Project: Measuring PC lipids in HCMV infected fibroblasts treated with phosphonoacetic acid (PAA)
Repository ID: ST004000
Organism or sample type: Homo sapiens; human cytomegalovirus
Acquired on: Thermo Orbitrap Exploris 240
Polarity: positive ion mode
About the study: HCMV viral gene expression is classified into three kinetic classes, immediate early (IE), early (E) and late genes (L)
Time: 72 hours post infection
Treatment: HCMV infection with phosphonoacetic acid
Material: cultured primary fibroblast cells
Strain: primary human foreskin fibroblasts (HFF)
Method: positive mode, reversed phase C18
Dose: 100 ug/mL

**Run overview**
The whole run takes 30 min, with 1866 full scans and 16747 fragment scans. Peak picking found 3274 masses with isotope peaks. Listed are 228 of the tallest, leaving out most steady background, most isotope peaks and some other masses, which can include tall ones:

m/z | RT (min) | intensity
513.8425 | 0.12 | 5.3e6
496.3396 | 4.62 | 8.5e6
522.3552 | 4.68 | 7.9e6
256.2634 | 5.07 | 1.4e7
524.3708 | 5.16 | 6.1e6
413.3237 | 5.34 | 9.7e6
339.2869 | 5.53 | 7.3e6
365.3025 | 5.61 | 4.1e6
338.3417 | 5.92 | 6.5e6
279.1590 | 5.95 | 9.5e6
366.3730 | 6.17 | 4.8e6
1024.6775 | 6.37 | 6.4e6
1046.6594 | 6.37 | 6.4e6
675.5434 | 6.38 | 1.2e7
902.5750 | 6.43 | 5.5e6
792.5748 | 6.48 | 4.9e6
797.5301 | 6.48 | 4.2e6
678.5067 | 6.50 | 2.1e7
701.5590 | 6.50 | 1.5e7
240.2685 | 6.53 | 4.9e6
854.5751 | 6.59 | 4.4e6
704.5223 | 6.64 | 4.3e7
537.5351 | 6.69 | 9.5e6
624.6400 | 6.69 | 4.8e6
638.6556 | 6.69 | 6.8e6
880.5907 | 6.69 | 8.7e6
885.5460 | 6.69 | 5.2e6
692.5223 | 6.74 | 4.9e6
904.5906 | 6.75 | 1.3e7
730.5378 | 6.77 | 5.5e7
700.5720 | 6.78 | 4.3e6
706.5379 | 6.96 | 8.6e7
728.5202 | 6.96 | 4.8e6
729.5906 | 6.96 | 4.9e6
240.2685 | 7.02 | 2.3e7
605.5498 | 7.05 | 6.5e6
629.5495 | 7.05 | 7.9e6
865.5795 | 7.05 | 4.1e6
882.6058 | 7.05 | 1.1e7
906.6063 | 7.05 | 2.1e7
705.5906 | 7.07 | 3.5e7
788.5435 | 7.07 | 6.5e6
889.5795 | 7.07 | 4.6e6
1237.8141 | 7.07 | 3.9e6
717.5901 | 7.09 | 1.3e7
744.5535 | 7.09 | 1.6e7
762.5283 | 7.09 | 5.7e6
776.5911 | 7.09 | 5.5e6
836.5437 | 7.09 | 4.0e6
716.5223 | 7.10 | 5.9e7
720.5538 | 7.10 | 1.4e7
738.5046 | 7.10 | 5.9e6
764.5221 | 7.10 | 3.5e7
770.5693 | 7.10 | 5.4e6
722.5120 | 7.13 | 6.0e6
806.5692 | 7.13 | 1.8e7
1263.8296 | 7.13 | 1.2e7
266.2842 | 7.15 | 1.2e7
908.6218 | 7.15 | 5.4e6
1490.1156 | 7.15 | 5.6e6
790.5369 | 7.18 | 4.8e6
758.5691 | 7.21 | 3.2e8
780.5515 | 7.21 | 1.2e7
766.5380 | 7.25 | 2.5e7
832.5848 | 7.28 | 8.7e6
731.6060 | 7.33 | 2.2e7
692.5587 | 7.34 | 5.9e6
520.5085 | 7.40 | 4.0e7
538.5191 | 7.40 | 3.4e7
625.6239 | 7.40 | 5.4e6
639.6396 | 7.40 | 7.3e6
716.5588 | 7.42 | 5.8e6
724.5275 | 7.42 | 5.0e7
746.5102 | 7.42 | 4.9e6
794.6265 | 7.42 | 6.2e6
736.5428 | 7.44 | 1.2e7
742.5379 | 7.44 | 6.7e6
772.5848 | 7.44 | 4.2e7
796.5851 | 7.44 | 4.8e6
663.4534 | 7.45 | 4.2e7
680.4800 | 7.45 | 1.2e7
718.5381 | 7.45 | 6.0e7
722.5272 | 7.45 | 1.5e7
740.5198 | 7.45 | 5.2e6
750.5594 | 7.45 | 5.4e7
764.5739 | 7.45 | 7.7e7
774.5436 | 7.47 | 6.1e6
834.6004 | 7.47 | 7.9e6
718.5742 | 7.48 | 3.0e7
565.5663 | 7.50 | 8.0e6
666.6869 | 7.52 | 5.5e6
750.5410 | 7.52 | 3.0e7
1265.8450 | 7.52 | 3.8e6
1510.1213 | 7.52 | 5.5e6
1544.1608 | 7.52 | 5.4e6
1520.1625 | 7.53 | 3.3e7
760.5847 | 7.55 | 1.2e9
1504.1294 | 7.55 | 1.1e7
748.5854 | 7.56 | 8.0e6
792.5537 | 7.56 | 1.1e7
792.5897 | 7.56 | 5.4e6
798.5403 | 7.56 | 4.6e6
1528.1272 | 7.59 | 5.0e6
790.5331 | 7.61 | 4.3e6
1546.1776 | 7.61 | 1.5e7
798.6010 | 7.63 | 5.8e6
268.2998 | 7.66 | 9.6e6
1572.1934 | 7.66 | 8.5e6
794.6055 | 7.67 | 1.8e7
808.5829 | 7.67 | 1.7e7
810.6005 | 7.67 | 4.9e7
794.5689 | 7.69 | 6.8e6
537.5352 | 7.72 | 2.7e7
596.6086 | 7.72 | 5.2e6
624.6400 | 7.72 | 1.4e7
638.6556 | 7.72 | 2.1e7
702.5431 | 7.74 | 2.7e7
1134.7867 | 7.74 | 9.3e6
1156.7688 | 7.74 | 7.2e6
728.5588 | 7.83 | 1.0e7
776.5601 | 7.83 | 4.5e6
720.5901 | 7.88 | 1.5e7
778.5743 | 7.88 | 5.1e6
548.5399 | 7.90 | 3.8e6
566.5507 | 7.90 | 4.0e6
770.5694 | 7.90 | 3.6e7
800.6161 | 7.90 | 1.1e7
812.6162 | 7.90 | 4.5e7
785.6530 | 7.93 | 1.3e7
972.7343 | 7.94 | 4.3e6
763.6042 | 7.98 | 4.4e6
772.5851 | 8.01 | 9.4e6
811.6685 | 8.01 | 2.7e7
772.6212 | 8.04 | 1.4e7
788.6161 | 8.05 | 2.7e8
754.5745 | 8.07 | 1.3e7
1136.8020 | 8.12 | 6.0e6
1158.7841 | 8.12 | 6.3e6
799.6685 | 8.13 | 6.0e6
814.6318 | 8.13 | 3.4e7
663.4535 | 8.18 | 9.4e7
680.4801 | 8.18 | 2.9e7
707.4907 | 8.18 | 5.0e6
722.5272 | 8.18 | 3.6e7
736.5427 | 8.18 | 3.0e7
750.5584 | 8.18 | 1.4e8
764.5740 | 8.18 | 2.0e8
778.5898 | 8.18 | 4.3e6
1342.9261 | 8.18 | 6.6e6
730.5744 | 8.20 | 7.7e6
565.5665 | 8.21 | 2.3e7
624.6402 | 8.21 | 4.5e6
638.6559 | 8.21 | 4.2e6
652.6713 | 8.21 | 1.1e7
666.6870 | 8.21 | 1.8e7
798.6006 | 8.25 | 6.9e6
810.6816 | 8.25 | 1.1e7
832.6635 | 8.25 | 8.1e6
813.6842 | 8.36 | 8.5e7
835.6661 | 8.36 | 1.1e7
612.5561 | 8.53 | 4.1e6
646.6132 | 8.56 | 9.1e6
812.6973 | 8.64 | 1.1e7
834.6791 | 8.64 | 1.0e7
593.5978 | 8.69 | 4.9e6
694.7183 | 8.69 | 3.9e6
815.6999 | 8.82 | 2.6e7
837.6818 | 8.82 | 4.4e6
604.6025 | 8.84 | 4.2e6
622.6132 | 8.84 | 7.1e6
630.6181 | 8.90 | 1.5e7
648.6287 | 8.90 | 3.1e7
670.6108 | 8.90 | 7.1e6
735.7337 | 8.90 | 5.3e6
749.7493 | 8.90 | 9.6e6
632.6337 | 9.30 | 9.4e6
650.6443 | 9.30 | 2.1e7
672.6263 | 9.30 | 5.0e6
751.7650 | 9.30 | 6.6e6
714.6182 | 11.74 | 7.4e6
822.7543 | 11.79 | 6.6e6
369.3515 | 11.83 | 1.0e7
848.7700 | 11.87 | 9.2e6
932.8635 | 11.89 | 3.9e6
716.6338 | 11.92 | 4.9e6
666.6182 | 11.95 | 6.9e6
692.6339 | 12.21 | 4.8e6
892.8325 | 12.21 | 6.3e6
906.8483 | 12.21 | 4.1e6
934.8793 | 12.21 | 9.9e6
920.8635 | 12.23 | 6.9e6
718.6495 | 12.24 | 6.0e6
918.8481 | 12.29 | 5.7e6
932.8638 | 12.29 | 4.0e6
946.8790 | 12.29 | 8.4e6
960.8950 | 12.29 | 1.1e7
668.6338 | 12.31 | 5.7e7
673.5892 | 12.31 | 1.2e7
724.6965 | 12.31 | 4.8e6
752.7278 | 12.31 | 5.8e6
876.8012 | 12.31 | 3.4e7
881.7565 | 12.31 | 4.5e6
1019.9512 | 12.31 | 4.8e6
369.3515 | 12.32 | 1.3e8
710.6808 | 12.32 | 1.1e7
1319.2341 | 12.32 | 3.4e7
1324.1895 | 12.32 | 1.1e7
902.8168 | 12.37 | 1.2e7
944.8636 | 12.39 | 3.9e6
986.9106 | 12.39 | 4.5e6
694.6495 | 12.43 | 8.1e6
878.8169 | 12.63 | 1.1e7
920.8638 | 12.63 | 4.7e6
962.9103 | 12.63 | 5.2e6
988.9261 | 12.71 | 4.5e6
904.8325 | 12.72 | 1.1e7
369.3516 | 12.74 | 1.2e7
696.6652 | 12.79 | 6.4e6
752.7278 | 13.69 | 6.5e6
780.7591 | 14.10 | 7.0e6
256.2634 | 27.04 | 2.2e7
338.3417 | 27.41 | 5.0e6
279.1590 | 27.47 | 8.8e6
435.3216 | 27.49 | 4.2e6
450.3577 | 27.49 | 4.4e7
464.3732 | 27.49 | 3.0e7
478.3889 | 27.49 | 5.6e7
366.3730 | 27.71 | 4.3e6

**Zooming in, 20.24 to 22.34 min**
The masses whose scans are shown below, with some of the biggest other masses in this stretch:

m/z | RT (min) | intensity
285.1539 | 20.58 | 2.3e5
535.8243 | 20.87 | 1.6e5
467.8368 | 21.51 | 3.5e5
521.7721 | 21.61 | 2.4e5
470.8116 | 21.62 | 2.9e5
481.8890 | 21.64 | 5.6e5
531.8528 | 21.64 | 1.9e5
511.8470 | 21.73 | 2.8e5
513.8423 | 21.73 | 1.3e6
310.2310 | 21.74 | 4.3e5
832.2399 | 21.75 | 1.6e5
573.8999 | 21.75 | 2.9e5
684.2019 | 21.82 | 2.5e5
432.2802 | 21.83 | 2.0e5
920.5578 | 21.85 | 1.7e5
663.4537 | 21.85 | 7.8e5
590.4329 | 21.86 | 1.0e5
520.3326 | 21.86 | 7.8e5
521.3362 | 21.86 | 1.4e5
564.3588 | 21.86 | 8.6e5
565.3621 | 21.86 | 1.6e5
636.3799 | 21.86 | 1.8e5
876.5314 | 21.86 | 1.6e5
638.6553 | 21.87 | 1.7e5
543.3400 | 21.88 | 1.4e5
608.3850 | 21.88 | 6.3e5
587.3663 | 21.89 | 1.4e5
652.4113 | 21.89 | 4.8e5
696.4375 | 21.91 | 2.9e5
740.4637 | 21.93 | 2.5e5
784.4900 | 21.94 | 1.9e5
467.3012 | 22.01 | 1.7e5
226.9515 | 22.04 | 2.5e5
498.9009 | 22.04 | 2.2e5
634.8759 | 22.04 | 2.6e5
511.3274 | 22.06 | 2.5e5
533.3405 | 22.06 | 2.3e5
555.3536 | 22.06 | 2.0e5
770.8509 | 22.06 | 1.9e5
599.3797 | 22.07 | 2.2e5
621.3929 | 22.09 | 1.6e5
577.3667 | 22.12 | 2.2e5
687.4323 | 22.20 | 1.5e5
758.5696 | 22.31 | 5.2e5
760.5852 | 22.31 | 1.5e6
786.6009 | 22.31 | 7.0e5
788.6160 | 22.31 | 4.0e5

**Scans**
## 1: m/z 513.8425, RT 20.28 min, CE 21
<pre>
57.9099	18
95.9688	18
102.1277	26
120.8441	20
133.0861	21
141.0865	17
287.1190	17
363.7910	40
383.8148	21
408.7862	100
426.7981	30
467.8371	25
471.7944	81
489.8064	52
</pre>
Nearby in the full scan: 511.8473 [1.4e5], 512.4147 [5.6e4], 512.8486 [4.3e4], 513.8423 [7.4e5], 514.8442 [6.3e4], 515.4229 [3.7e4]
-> Likely inorganic or metal-containing ion. Estimated probability 0.80.

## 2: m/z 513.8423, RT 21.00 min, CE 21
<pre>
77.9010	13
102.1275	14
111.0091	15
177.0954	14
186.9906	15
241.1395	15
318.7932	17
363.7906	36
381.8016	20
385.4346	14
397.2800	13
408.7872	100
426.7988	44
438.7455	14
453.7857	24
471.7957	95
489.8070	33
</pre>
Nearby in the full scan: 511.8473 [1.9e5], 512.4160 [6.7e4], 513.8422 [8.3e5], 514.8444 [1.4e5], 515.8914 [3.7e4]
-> Likely inorganic or metal-containing ion. Estimated probability 0.80.

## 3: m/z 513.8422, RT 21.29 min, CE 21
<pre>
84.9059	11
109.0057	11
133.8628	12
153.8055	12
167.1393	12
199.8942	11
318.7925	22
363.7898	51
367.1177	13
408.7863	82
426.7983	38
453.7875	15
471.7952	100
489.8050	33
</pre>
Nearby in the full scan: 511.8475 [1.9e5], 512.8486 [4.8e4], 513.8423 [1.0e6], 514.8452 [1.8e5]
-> Likely inorganic or metal-containing ion. Estimated probability 0.80.

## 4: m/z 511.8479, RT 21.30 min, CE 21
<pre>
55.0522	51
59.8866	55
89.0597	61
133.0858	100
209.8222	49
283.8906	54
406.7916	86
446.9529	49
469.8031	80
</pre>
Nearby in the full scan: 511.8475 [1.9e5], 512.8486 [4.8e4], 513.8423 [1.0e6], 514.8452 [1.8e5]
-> Likely inorganic or metal-containing ion. Estimated probability 0.65.

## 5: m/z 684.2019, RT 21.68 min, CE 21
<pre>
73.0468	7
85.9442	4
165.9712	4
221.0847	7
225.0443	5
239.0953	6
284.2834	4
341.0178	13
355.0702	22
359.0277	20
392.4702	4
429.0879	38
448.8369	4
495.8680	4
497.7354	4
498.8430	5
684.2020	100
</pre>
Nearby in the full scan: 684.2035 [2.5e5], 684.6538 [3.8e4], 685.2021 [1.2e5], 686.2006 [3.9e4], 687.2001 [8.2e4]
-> Likely siloxane background ion. Estimated probability 0.95.

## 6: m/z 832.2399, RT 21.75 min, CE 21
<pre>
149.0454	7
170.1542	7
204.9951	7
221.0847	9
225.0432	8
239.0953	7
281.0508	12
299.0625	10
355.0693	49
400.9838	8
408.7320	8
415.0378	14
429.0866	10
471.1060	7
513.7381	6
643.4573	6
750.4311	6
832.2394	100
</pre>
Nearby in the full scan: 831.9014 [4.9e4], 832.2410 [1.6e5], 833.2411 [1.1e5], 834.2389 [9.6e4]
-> Formula: undetermined. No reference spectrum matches.

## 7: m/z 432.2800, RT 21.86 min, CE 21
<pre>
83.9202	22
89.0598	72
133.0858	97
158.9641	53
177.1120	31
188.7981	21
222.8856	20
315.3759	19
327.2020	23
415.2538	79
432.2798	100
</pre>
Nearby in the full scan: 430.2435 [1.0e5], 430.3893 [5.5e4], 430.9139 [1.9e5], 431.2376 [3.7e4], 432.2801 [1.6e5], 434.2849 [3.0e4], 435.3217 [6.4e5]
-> [M+NH4]+ of C18H38O10, probably Nonaethylene glycol, OCCOCCOCCOCCOCCOCCOCCOCCOCCO. Estimated probability 0.82. Class: Organooxygen compounds.
Chance of each structure for C18H38O10 [M+NH4]+:
  0.82 Nonaethylene glycol, OCCOCCOCCOCCOCCOCCOCCOCCOCCO
  0.18 not listed
Annotated peaks:
  m/z 432.2798 C18H42NO10+ (precursor)
  m/z 415.2538 C18H39O10+ loss of NH3
  m/z 327.2020 C14H31O8+
  m/z 177.1120 C8H17O4+
  m/z 133.0858 C6H13O3+
  m/z 89.0598 C4H9O2+

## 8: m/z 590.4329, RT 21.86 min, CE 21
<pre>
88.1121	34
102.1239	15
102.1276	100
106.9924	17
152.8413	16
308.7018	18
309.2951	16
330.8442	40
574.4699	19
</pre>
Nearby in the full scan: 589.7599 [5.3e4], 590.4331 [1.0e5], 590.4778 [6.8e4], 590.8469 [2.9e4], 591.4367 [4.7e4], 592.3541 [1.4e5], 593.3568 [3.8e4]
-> Formula: undetermined. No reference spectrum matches. The spectrum may be mixed.

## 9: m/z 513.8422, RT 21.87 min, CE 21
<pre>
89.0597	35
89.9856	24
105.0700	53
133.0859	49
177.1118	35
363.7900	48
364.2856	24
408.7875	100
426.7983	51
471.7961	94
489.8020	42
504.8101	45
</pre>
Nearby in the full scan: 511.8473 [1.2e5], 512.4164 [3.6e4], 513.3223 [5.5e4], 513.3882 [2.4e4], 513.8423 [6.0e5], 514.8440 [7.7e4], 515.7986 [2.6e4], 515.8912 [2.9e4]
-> Likely inorganic or metal-containing ion. A better scan would help confirm this. Estimated probability 0.78.

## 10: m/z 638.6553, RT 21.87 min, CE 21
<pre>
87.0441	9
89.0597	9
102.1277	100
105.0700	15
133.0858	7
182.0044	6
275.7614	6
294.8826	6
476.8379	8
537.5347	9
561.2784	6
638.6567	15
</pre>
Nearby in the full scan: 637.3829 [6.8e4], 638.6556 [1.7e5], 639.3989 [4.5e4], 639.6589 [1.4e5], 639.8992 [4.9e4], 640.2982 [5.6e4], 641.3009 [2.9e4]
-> Formula candidates: C40H84N3O2+, score 0.23. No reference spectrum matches.

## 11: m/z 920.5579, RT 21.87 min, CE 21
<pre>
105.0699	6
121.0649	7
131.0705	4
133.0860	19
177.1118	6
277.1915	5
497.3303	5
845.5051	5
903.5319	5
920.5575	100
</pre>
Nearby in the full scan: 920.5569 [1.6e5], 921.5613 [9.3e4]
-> Precursor loses NH3 to 903.5319. Formula: undetermined. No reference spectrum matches.

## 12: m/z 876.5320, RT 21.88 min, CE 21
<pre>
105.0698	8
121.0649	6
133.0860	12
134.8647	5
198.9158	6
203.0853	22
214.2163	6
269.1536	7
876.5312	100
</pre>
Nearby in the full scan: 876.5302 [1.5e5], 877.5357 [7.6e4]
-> Formula: undetermined. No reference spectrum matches.

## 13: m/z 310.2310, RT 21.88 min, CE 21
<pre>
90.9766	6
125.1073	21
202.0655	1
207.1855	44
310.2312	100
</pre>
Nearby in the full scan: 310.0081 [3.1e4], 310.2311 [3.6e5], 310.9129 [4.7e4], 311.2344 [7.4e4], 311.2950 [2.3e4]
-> Ion formula probably C17H32N3S+. Estimated probability 0.56.
Chance of each structure for C17H31N3S [M+H]+:
  0.46 N,N'-dicyclohexylthiomorpholine-4-carboximidamide, C1CCC(N=C(NC2CCCCC2)N2CCSCC2)CC1
  0.54 not listed
Annotated peaks:
  m/z 310.2312 C17H32N3S+ (precursor)
  m/z 207.1855 C13H23N2+
  m/z 125.1073 C7H13N2+

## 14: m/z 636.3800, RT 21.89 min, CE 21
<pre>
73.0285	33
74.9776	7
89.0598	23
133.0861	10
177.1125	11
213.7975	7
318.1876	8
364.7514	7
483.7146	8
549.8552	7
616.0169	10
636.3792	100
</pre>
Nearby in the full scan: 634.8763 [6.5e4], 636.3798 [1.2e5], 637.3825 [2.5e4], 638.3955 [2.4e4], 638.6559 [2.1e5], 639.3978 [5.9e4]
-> [M+NH4]+ of C27H54O15; best candidate, uncertain: O=C(O)CCOCCOCCOCCOCCOCCOCCOCCOCCOCCOCCOCCOCCO. Estimated probability 0.65.
Chance of each structure for C27H54O15 [M+NH4]+:
  0.65 O=C(O)CCOCCOCCOCCOCCOCCOCCOCCOCCOCCOCCOCCOCCO
  0.35 not listed
Annotated peaks:
  m/z 636.3792 C27H58NO15+ (precursor)
  m/z 177.1125 C8H17O4+
  m/z 133.0861 C6H13O3+
  m/z 89.0598 C4H9O2+
  m/z 73.0285 C3H5O2+

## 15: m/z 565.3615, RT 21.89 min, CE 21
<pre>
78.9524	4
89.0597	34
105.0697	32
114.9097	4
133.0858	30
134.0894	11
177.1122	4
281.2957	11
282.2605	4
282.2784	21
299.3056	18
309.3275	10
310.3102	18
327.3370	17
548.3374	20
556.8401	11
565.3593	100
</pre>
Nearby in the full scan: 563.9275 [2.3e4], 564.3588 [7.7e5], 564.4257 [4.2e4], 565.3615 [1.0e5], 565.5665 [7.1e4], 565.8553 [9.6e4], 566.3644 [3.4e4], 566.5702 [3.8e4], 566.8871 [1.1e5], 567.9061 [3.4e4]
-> Ion formula probably C24H54NO13+. What was isolated is the M+1 isotope of that ion. Estimated probability 0.72. The spectrum may be mixed.

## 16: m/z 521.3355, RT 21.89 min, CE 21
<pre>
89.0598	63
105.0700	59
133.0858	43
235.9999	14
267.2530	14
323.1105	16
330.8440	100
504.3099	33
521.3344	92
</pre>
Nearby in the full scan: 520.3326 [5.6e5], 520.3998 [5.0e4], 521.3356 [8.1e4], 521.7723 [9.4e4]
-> Composition C22H50NO12+; not identified further. What was isolated is the M+1 isotope of that ion. The spectrum may be mixed.

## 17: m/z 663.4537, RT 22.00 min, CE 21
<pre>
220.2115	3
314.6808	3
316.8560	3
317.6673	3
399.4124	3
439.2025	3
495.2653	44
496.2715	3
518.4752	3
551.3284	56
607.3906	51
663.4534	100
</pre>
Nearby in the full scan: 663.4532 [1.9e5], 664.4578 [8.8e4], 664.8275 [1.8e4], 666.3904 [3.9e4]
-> Likely Tris(2,4-di-tert-butylphenyl)phosphate, CC(C)(C)c1ccc(OP(=O)(Oc2ccc(C(C)(C)C)cc2C(C)(C)C)Oc2ccc(C(C)(C)C)cc2C(C)(C)C)c(C(C)(C)C)c1 or a close isomer (C42H63O4P, [M+H]+). Estimated probability 0.74. Class: Organic phosphoric acids and derivatives.
Chance of each structure for C42H63O4P [M+H]+:
  0.39 Tris(2,4-di-tert-butylphenyl)phosphate, CC(C)(C)c1ccc(OP(=O)(Oc2ccc(C(C)(C)C)cc2C(C)(C)C)Oc2ccc(C(C)(C)C)cc2C(C)(C)C)c(C(C)(C)C)c1
  0.04 tris(3,5-ditert-butylphenyl) phosphate, CC(C)(C)c1cc(OP(=O)(Oc2cc(C(C)(C)C)cc(C(C)(C)C)c2)Oc2cc(C(C)(C)C)cc(C(C)(C)C)c2)cc(C(C)(C)C)c1
  0.57 not listed
Annotated peaks:
  m/z 663.4534 C42H64O4P+ (precursor)
  m/z 607.3906 C38H56O4P+ loss of C4H8
  m/z 551.3284 C34H48O4P+
  m/z 495.2653 C30H40O4P+
  m/z 439.2025 C26H32O4P+

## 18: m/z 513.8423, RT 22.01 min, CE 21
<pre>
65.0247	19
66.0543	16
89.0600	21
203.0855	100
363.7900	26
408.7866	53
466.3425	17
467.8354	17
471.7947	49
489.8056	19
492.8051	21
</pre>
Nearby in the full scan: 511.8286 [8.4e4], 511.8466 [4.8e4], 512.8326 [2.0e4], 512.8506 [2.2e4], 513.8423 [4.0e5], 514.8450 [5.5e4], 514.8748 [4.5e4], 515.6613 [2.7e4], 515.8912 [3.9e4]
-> Likely inorganic or metal-containing ion. Estimated probability 0.80.

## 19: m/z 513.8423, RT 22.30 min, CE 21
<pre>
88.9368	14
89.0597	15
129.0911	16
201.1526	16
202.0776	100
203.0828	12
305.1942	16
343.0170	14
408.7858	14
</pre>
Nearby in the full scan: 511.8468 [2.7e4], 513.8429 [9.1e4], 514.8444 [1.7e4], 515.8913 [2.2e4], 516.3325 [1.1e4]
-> Formula: undetermined. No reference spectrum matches.

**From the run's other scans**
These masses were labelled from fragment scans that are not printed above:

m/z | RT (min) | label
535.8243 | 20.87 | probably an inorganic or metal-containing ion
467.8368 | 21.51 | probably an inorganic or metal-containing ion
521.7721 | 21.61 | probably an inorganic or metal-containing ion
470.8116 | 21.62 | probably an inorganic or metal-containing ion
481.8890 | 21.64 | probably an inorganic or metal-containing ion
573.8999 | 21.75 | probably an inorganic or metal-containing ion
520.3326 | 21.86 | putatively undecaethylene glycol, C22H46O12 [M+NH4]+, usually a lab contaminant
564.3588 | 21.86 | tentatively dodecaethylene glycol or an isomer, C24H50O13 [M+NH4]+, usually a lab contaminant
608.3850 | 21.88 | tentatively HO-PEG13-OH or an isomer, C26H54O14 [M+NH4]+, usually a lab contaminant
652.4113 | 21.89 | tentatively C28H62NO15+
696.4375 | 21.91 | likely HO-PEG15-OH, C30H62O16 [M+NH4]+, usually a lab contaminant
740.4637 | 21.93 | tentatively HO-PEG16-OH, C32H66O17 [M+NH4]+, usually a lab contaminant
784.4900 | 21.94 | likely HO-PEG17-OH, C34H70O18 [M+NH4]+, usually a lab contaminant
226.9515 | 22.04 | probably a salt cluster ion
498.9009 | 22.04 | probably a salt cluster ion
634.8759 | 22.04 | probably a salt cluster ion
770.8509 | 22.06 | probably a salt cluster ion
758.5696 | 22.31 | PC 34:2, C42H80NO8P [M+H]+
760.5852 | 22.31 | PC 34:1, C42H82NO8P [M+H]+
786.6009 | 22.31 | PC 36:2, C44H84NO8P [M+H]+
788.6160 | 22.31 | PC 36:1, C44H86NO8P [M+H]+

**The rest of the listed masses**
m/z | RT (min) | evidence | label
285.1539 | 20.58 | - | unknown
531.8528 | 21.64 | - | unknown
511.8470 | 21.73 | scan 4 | probably an inorganic or metal-containing ion
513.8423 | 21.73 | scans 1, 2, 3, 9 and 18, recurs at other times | probably an inorganic or metal-containing ion (perhaps background, or a peak's tail)
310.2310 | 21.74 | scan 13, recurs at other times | tentatively C17H32N3S+ (perhaps background, or a peak's tail)
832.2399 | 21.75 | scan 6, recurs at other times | unknown (perhaps background, or a peak's tail)
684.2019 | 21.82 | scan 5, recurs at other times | probably a siloxane background ion (perhaps background, or a peak's tail)
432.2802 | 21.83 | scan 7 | likely Nonaethylene glycol, C18H38O10 [M+NH4]+, usually a lab contaminant
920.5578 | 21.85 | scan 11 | unknown
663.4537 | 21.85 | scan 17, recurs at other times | likely Tris(2,4-di-tert-butylphenyl)phosphate or an isomer, C42H63O4P [M+H]+, usually a lab contaminant (perhaps background, or a peak's tail)
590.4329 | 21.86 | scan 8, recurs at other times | unknown (perhaps background, or a peak's tail)
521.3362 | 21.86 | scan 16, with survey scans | probably an isotope peak of 520.3326
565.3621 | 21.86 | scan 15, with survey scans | probably an isotope peak of 564.3588
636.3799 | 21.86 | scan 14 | tentatively O=C(O)CCOCCOCCOCCOCCOCCOCCOCCOCCOCCOCCOCCOCCO, C27H54O15 [M+NH4]+, usually a lab contaminant
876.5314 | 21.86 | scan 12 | unknown
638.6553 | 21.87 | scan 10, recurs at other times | unknown (perhaps background, or a peak's tail)
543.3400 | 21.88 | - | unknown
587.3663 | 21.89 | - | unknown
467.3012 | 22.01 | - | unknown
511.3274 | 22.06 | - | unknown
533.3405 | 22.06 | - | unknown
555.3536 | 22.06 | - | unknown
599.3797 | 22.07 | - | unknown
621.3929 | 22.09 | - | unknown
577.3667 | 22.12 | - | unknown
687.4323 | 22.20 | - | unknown